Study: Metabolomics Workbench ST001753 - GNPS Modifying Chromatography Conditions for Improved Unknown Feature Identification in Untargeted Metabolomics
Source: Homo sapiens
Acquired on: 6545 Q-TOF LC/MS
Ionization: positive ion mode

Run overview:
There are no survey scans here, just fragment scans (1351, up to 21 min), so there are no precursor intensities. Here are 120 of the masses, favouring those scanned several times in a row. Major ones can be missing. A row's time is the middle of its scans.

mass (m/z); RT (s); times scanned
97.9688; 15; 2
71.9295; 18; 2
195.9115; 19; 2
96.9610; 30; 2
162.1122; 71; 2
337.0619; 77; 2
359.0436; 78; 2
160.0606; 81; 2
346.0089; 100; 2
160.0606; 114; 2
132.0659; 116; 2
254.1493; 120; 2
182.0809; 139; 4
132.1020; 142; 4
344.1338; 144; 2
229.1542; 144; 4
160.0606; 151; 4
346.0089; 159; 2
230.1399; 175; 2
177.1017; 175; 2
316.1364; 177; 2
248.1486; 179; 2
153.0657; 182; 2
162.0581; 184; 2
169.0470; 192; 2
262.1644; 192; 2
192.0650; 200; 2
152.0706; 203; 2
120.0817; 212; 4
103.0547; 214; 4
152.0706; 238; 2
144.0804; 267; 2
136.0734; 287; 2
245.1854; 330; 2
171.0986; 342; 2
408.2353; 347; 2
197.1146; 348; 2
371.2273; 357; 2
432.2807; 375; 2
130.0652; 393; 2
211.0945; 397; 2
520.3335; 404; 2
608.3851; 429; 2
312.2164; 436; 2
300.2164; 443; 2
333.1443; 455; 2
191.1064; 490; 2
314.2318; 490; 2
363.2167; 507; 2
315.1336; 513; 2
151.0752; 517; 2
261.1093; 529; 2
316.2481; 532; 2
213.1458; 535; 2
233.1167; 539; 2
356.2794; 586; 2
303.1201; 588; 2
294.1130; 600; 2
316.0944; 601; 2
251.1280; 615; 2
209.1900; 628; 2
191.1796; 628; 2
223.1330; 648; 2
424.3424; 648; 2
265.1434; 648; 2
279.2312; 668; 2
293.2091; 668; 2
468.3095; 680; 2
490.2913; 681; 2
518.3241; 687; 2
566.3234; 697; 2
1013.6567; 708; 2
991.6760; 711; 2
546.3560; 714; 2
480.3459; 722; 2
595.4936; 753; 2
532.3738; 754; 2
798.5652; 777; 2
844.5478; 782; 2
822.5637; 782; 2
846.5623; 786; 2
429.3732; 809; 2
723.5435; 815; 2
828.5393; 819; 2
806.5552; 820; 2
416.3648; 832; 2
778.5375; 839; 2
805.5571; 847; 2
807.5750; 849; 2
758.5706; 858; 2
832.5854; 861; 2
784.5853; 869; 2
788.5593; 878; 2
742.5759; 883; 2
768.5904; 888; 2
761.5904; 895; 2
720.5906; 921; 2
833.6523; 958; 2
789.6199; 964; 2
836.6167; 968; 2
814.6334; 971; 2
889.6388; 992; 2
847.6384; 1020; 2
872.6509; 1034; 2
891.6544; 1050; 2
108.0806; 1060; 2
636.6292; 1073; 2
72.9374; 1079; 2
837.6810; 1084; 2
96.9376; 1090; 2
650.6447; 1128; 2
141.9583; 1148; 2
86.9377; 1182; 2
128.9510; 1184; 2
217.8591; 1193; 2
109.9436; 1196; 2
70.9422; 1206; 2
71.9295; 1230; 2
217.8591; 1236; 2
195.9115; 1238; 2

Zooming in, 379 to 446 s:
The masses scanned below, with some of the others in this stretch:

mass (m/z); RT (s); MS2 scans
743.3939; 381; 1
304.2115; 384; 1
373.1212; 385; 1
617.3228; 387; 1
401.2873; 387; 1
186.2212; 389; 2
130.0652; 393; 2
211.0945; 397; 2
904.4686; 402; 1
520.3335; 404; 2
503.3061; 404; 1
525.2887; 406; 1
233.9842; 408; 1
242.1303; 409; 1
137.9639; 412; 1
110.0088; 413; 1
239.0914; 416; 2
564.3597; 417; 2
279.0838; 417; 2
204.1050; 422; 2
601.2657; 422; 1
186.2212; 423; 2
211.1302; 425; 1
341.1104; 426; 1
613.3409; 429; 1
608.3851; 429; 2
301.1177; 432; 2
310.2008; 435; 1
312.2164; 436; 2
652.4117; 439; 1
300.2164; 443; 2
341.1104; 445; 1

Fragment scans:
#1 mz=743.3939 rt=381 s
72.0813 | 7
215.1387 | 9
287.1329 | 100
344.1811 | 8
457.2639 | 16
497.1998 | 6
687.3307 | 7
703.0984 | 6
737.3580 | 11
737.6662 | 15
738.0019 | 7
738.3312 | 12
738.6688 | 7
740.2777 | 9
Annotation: Likely formula C32H54N8O12 ([M+H]+, ion C32H55N8O12+). Estimated probability 0.90. Likely class: Carboxylic acids and derivatives. This scan alone may not settle the call.
Peak formulas, by exact mass: m/z 72.0813 C4H10N+; m/z 215.1387 C10H19N2O3+; m/z 287.1329 C10H23O9+; m/z 687.3307 C28H47N8O12+ loss of C4H8

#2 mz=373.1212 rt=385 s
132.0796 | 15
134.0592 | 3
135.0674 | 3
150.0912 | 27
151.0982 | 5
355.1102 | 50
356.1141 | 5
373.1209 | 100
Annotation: [M+H]+ of C19H20N2O4S; best candidate, uncertain: Hydroxypioglitazone, CC(O)c1ccc(CCOc2ccc(CC3SC(=O)NC3=O)cc2)nc1. Estimated probability 0.55.
Peak formulas, by exact mass: m/z 132.0796 C9H10N+; m/z 134.0592 C8H8NO+; m/z 150.0912 C9H12NO+; m/z 151.0982 C9H13NO+•; m/z 355.1102 C19H19N2O3S+ loss of H2O; m/z 373.1209 precursor
Structure candidates for C19H20N2O4S [M+H]+, most likely first: Hydroxypioglitazone, CC(O)c1ccc(CCOc2ccc(CC3SC(=O)NC3=O)cc2)nc1 (55%); CCc1ccc(C(O)COc2ccc(CC3SC(=O)NC3=O)cc2)nc1 (6%); something else (39%)

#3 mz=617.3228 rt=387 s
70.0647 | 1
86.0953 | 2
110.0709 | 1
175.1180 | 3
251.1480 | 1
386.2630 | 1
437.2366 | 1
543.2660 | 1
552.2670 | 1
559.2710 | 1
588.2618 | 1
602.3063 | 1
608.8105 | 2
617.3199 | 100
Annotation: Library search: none. No confident formula. Small ions: 110.0709 C5H8N3+, 70.0647 C4H8N+. Often a marker: 110.0709 (histidine immonium), 70.0647 (proline immonium); isomers are possible.

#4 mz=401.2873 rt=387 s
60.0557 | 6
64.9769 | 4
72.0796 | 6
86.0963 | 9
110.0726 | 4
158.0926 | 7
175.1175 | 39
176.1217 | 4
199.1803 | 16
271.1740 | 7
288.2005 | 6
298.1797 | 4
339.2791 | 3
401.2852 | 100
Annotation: The ion is C18H37N6O4+.

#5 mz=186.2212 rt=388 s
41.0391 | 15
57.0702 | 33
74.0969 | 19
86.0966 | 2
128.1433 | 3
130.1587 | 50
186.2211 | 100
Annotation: [M+H]+ of Tributylamine (C12H27N); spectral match. CCCCN(CCCC)CCCC Regioisomers cannot be ruled out by MS2.
Peak formulas, by exact mass: m/z 57.0702 C4H9+ (piece *CCCC); m/z 74.0969 C4H12N+ loss of C8H16; m/z 86.0966 C5H12N+ loss of C7H16; m/z 128.1433 C8H18N+ (piece *N(CCCC)CCCC); m/z 130.1587 C8H20N+ (piece *N(CCCC)CCCC); m/z 186.2211 precursor

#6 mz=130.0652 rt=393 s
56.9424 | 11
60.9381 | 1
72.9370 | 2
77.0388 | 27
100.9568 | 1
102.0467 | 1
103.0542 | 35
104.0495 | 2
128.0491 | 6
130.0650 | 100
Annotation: The ion is C9H8N+. Estimated probability 1.00.
Peak formulas, by exact mass: m/z 77.0388 C6H5+ loss of C3H3N; m/z 103.0542 C8H7+ loss of HCN; m/z 104.0495 C7H6N+ loss of C2H2; m/z 130.0650 precursor

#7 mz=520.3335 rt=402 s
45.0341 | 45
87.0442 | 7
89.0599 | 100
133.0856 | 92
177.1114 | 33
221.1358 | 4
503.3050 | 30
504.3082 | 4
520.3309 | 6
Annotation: Formula C22H46O12, ion [M+NH4]+. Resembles undecaethylene glycol (O(CCOCCOCCO)CCOCCOCCOCCOCCOCCOCCOCCO) but not peak for peak; possibly an isomer.
Peak formulas, by exact mass: m/z 87.0442 C4H7O2+; m/z 89.0599 C4H9O2+; m/z 133.0856 C6H13O3+; m/z 177.1114 C8H17O4+; m/z 503.3050 C22H47O12+ loss of NH3; m/z 520.3309 precursor

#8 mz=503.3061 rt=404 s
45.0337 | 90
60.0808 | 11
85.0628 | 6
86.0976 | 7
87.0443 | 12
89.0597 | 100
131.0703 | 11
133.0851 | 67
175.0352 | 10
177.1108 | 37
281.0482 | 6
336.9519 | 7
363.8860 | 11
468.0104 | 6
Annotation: Appears at about the same time as scan 7, and the two masses fit one molecule, C22H46O12, as [M+NH4]+ there and [M+H]+ here. [M+H]+ of C22H46O12; best candidate, uncertain: undecaethylene glycol, OCCOCCOCCOCCOCCOCCOCCOCCOCCOCCOCCO. This ion alone may not settle the call. Estimated probability 0.55.
Peak formulas, by exact mass: m/z 45.0337 C2H5O+; m/z 87.0443 C4H7O2+; m/z 89.0597 C4H9O2+; m/z 131.0703 C6H11O3+; m/z 133.0851 C6H13O3+; m/z 177.1108 C8H17O4+

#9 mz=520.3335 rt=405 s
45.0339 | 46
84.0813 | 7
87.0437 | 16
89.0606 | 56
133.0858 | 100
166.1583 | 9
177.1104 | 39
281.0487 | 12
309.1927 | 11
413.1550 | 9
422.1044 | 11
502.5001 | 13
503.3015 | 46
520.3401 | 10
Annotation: [M+NH4]+ of C22H46O12, probably undecaethylene glycol, OCCOCCOCCOCCOCCOCCOCCOCCOCCOCCOCCO.

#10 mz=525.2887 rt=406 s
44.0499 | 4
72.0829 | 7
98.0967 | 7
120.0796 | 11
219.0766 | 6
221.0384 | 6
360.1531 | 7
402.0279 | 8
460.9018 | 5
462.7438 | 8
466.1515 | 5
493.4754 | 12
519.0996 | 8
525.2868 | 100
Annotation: Elutes with scan 9, and together they fit one molecule, C22H46O12, as [M+NH4]+ there and [M+Na]+ here. Going by this scan only: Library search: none. No confident formula. Small ions: 98.0967 C6H12N+, 44.0499 C2H6N+.

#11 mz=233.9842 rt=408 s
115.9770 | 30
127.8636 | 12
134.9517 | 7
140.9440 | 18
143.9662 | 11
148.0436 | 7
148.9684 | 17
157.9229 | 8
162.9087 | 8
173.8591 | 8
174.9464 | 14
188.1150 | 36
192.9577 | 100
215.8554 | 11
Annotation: Reads as inorganic or metal-containing ion. Estimated probability 0.65.

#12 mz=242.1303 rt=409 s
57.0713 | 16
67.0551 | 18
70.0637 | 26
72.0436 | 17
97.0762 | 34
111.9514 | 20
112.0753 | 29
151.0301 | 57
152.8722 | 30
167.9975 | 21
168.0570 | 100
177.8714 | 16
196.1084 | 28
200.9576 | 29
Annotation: [M+H]+ of C13H20ClNO; best candidate, uncertain: threo-Dihydrobupropion, CC(NC(C)(C)C)C(O)c1cccc(Cl)c1. Some main peaks are unassigned, so the spectrum may be mixed.

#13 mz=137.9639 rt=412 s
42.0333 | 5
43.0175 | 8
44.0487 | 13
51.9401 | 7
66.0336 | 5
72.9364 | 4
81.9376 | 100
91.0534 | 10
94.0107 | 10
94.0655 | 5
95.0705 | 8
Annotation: Reads as inorganic or metal-containing ion. Estimated probability 0.80.

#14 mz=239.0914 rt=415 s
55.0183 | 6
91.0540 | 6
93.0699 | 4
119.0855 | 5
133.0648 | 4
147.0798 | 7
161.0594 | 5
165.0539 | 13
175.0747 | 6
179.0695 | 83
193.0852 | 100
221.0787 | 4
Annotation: Likely formula C12H14O5 ([M+H]+, ion C12H15O5+). Estimated probability 0.80.
Peak formulas, by exact mass: m/z 55.0183 C3H3O+ loss of C9H12O4; m/z 91.0540 C7H7+ loss of C5H8O5; m/z 93.0699 C7H9+ loss of C5H6O5; m/z 119.0855 C9H11+ loss of C3H4O5; m/z 133.0648 C9H9O+ loss of C3H6O4; m/z 147.0798 C10H11O+ loss of C2H4O4; m/z 161.0594 C10H9O2+ loss of C2H6O3; m/z 165.0539 C9H9O3+ loss of C3H6O2; m/z 175.0747 C11H11O2+ loss of CH2O2 + H2O; m/z 179.0695 C10H11O3+ loss of C2H4O2; m/z 193.0852 C11H13O3+ loss of CH2O2
Structure candidates for C12H14O5 [M+H]+, most likely first: 3-carboxy-4-methyl-5-propylene-2-furanpropanoic acid, CC=Cc1oc(CCC(=O)O)c(C(=O)O)c1C (39%); 3,4-dimethyl-5-carboxyethyl-2-furanacrylic acid, Cc1c(C=CC(=O)O)oc(CCC(=O)O)c1C (5%); something else (56%)

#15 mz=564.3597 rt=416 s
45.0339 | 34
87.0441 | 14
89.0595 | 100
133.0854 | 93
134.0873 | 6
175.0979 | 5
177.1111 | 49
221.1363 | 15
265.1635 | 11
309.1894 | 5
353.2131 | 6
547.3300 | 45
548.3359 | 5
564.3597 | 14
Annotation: Tentative: dodecaethylene glycol (C24H50O13, [M+NH4]+), OCCOCCOCCOCCOCCOCCOCCOCCOCCOCCOCCOCCO, or a close isomer.
Peak formulas, by exact mass: m/z 87.0441 C4H7O2+; m/z 89.0595 C4H9O2+; m/z 133.0854 C6H13O3+; m/z 177.1111 C8H17O4+; m/z 265.1635 C12H25O6+; m/z 309.1894 C14H29O7+; m/z 547.3300 C24H51O13+ loss of NH3; m/z 564.3597 precursor

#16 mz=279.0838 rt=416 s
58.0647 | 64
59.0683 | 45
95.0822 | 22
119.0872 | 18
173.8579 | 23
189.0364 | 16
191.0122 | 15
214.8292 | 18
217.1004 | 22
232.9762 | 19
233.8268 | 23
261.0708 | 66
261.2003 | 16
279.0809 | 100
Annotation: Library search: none. No confident formula. Small ions: 58.0647 C3H8N+.

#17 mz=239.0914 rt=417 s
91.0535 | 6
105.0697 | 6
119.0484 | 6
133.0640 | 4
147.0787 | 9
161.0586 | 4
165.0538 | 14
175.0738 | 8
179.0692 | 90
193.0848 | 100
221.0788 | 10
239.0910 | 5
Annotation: Likely formula C12H14O5 ([M+H]+, ion C12H15O5+). Estimated probability 0.80.
Peak formulas, by exact mass: m/z 91.0535 C7H7+ loss of C5H8O5; m/z 105.0697 C8H9+ loss of C4H6O5; m/z 119.0484 C8H7O+ loss of C4H8O4; m/z 133.0640 C9H9O+ loss of C3H6O4; m/z 161.0586 C10H9O2+ loss of C2H6O3; m/z 165.0538 C9H9O3+ loss of C3H6O2; m/z 179.0692 C10H11O3+ loss of C2H4O2; m/z 193.0848 C11H13O3+ loss of CH2O2; m/z 239.0910 precursor
Structure candidates for C12H14O5 [M+H]+, most likely first: 3-carboxy-4-methyl-5-propylene-2-furanpropanoic acid, CC=Cc1oc(CCC(=O)O)c(C(=O)O)c1C (39%); 3,4-dimethyl-5-carboxyethyl-2-furanacrylic acid, Cc1c(C=CC(=O)O)oc(CCC(=O)O)c1C (5%); something else (56%)

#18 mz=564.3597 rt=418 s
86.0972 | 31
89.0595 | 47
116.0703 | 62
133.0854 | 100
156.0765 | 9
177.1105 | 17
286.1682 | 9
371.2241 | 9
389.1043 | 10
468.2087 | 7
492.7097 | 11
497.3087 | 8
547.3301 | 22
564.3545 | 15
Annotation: The ion is C24H54NO13+. Estimated probability 0.96.
Peak formulas, by exact mass: m/z 89.0595 C4H9O2+; m/z 133.0854 C6H13O3+; m/z 547.3301 C24H51O13+ loss of NH3; m/z 564.3545 precursor

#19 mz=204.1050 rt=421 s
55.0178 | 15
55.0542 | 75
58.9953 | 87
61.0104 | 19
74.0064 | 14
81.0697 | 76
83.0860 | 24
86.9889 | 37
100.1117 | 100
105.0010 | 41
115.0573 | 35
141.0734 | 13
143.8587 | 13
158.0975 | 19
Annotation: Likely formula C9H17NO2S ([M+H]+, ion C9H18NO2S+). Estimated probability 0.95.
Peak formulas, by exact mass: m/z 55.0178 C3H3O+ loss of C6H15NOS; m/z 55.0542 C4H7+ loss of C5H11NO2S; m/z 58.9953 C2H3S+ loss of C7H15NO2; m/z 61.0104 C2H5S+ loss of C7H13NO2; m/z 74.0064 C2H4NS+ loss of C7H14O2; m/z 81.0697 C6H9+ loss of C3H9NO2S; m/z 83.0860 C6H11+ loss of C3H7NO2S; m/z 86.9889 C3H3OS+ loss of C6H15NO; m/z 100.1117 C6H14N+ loss of C3H4O2S; m/z 105.0010 C3H5O2S+ loss of C6H13N; m/z 115.0573 C6H11S+ loss of C3H7NO2; m/z 141.0734 C8H13S+ loss of CH5NO2
Structure candidates for C9H17NO2S [M+H]+, most likely first: 2-pentyl-1,3-thiazolidine-4-carboxylic acid, CCCCCC1NC(C(=O)O)CS1 (27%); 2-pentan-2-yl-1,3-thiazolidine-4-carboxylic acid, CCCC(C)C1NC(C(=O)O)CS1 (12%); CC(C)CCC1NC(C(=O)O)CS1 (in silico) (4%); CCC(C)CC1NC(C(=O)O)CS1 (in silico) (3%); something else (54%)

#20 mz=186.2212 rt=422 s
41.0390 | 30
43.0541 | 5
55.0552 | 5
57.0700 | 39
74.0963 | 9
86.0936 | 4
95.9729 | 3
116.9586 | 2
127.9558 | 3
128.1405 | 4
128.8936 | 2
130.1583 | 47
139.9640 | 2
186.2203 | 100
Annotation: The ion is C12H28N+. Estimated probability 1.00.
Peak formulas, by exact mass: m/z 41.0390 C3H5+; m/z 43.0541 C3H7+ loss of C9H21N; m/z 57.0700 C4H9+ loss of C8H19N; m/z 74.0963 C4H12N+ loss of C8H16; m/z 130.1583 C8H20N+ loss of C4H8; m/z 186.2203 precursor

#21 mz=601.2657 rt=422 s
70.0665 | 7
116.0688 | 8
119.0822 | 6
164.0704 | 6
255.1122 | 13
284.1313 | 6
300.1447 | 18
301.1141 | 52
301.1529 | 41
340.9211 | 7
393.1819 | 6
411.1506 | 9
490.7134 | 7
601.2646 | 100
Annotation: Best ion formula, uncertain: C33H37N4O7+. Estimated probability 0.80.
Peak formulas, by exact mass: m/z 119.0822 C4H11N2O2+; m/z 164.0704 C9H10NO2+; m/z 255.1122 C15H15N2O2+; m/z 300.1447 C14H22NO6+; m/z 301.1141 C11H17N4O6+; m/z 301.1529 C17H21N2O3+; m/z 393.1819 C23H25N2O4+; m/z 601.2646 precursor

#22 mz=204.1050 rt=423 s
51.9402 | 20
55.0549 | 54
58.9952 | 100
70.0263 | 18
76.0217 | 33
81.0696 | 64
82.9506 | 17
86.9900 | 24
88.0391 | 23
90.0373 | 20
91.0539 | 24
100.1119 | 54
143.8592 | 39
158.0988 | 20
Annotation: The ion is C9H18NO2S+. Estimated probability 0.91.
Peak formulas, by exact mass: m/z 55.0549 C4H7+ loss of C5H11NO2S; m/z 58.9952 C2H3S+ loss of C7H15NO2; m/z 76.0217 C2H6NS+ loss of C7H12O2; m/z 81.0696 C6H9+ loss of C3H9NO2S; m/z 86.9900 C3H3OS+ loss of C6H15NO; m/z 88.0391 C3H6NO2+ loss of C6H12S; m/z 90.0373 C3H8NS+ loss of C6H10O2; m/z 91.0539 C7H7+; m/z 100.1119 C6H14N+ loss of C3H4O2S; m/z 158.0988 C8H16NS+ loss of CH2O2

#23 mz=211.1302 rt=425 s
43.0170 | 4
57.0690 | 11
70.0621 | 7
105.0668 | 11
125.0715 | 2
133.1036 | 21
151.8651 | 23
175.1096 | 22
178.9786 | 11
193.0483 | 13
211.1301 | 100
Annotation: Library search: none. No confident formula. Mass differences fit 2 H2O to 175.1096. Small ions: 57.0690 C4H9+.

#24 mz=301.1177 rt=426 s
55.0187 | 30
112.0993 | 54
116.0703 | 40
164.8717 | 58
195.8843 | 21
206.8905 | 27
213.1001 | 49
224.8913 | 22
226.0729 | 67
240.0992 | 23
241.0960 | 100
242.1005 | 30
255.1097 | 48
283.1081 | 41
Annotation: Best ion formula, uncertain: C16H17N2O4+.

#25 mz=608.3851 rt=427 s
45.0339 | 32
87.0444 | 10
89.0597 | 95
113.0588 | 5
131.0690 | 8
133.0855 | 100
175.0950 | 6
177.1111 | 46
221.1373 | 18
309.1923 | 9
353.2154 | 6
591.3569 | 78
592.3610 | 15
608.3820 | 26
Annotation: Tentative: HO-PEG13-OH (C26H54O14, [M+NH4]+), OCCOCCOCCOCCOCCOCCOCCOCCOCCOCCOCCOCCOCCO, or a close isomer.
Peak formulas, by exact mass: m/z 87.0444 C4H7O2+; m/z 89.0597 C4H9O2+; m/z 133.0855 C6H13O3+; m/z 177.1111 C8H17O4+; m/z 221.1373 C10H21O5+; m/z 608.3820 precursor

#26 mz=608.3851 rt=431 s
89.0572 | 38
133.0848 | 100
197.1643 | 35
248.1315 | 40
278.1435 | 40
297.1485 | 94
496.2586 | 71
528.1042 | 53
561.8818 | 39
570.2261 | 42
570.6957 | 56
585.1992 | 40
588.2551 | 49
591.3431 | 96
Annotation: The ion is C26H58NO14+. This scan alone may not settle the call. Some main peaks are unassigned, so the spectrum may be mixed.

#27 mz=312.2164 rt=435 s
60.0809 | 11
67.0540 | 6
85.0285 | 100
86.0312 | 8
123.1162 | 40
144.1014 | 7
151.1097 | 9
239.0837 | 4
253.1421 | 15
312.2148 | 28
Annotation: Level 3: CAR 10:2 | C17H29NO4 | [M+H]+. The chain is known only by its carbons and double bonds.
Peak formulas, by exact mass: m/z 60.0809 C3H10N+; m/z 67.0540 C5H7+; m/z 85.0285 C4H5O2+; m/z 123.1162 C9H15+ loss of C8H15NO4; m/z 144.1014 C7H14NO2+ loss of C10H16O2; m/z 253.1421 C14H21O4+ loss of C3H9N; m/z 312.2148 precursor

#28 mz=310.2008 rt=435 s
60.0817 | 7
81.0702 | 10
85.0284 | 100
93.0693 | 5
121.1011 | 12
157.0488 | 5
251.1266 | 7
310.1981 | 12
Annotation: Fragments are those of a acylcarnitine. Mass fits CAR 10:3, C17H27NO4, as [M+H]+. Double-bond position and branching are not determined.
Peak formulas, by exact mass: m/z 81.0702 C6H9+; m/z 85.0284 C4H5O2+; m/z 93.0693 C7H9+; m/z 121.1011 C9H13+ loss of C8H15NO4; m/z 157.0488 C7H9O4+ loss of C10H19N; m/z 251.1266 C14H19O4+ loss of C3H9N; m/z 310.1981 precursor

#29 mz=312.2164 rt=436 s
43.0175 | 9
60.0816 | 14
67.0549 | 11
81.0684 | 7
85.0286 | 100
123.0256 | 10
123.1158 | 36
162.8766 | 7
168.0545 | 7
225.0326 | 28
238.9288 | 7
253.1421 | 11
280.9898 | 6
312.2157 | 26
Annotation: Level 3: CAR 10:2 | C17H29NO4 | [M+H]+.
Peak formulas, by exact mass: m/z 43.0175 C2H3O+; m/z 60.0816 C3H10N+; m/z 67.0549 C5H7+; m/z 85.0286 C4H5O2+; m/z 123.1158 C9H15+ loss of C8H15NO4; m/z 253.1421 C14H21O4+ loss of C3H9N; m/z 312.2157 precursor

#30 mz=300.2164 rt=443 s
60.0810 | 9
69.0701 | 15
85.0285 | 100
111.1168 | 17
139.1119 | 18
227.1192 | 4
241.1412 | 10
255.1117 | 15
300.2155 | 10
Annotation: Fragments are those of a acylcarnitine. Mass fits CAR 9:1, C16H29NO4, as [M+H]+.
Peak formulas, by exact mass: m/z 60.0810 C3H10N+; m/z 69.0701 C5H9+; m/z 85.0285 C4H5O2+; m/z 111.1168 C8H15+ loss of C8H15NO4; m/z 139.1119 C9H15O+ loss of C7H15NO3; m/z 300.2155 precursor

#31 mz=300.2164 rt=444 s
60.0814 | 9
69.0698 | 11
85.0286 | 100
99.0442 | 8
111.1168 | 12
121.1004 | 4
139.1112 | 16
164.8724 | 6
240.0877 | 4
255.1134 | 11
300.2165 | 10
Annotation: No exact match. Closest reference: CAR 5:1 ([M]+ 244.1543), shifted by +56.0626 (+C4H8). That gives C16H30NO4+. The scaffold is a hypothesis.
Peak formulas, by exact mass: m/z 60.0814 C3H10N+; m/z 85.0286 C4H5O2+; m/z 111.1168 C8H15+ loss of C8H15NO4; m/z 139.1112 C9H15O+ loss of C7H15NO3; m/z 300.2165 precursor

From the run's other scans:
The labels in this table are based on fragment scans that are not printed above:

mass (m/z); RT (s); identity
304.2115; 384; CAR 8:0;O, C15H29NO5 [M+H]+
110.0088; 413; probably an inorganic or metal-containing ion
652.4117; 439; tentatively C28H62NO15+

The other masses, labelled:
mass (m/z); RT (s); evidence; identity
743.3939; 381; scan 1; probably C32H54N8O12 [M+H]+
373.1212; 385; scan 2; tentatively Hydroxypioglitazone, C19H20N2O4S [M+H]+
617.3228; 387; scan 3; unknown
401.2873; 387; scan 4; probably C18H37N6O4+
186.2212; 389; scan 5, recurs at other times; putatively Tributylamine, C12H27N [M+H]+, usually a lab contaminant (perhaps background, or a peak's tail)
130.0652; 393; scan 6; C9H8N+
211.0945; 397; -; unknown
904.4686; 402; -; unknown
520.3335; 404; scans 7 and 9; likely undecaethylene glycol, C22H46O12 [M+NH4]+, usually a lab contaminant
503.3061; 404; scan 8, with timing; probably [M+H]+ of the molecule that gives 520.3335 (likely undecaethylene glycol), usually a lab contaminant
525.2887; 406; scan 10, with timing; probably [M+Na]+ of the molecule that gives 520.3335 (likely undecaethylene glycol), usually a lab contaminant
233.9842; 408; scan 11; probably an inorganic or metal-containing ion
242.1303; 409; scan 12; tentatively threo-Dihydrobupropion, C13H20ClNO [M+H]+ (the spectrum may be mixed)
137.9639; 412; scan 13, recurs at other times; probably an inorganic or metal-containing ion (perhaps background, or a peak's tail)
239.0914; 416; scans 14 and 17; probably C12H14O5 [M+H]+
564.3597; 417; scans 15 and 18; tentatively dodecaethylene glycol or an isomer, C24H50O13 [M+NH4]+, usually a lab contaminant
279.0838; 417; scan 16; unknown
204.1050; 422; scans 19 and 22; probably C9H17NO2S [M+H]+
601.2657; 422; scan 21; tentatively C33H37N4O7+
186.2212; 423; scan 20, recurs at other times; C12H28N+ (perhaps background, or a peak's tail)
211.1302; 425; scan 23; unknown
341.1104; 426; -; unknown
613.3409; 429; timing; probably [M+Na]+ of the molecule that gives 608.3851 (tentatively HO-PEG13-OH or an isomer), usually a lab contaminant
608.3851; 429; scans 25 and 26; tentatively HO-PEG13-OH or an isomer, C26H54O14 [M+NH4]+, usually a lab contaminant
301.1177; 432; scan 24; tentatively C16H17N2O4+
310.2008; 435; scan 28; CAR 10:3, C17H27NO4 [M+H]+
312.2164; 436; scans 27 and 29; CAR 10:2, C17H29NO4 [M+H]+
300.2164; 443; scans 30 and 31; CAR 9:1, C16H29NO4 [M+H]+
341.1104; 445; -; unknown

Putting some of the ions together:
- At 404 s, 3 masses probably come from one molecule, likely undecaethylene glycol (C22H46O12), usually a lab contaminant: 520.3335 [M+NH4]+, 503.3061 [M+H]+ and 525.2887 [M+Na]+.
- At 429 s, 2 masses probably come from one molecule, tentatively HO-PEG13-OH or an isomer (C26H54O14), usually a lab contaminant: 608.3851 [M+NH4]+ and 613.3409 [M+Na]+.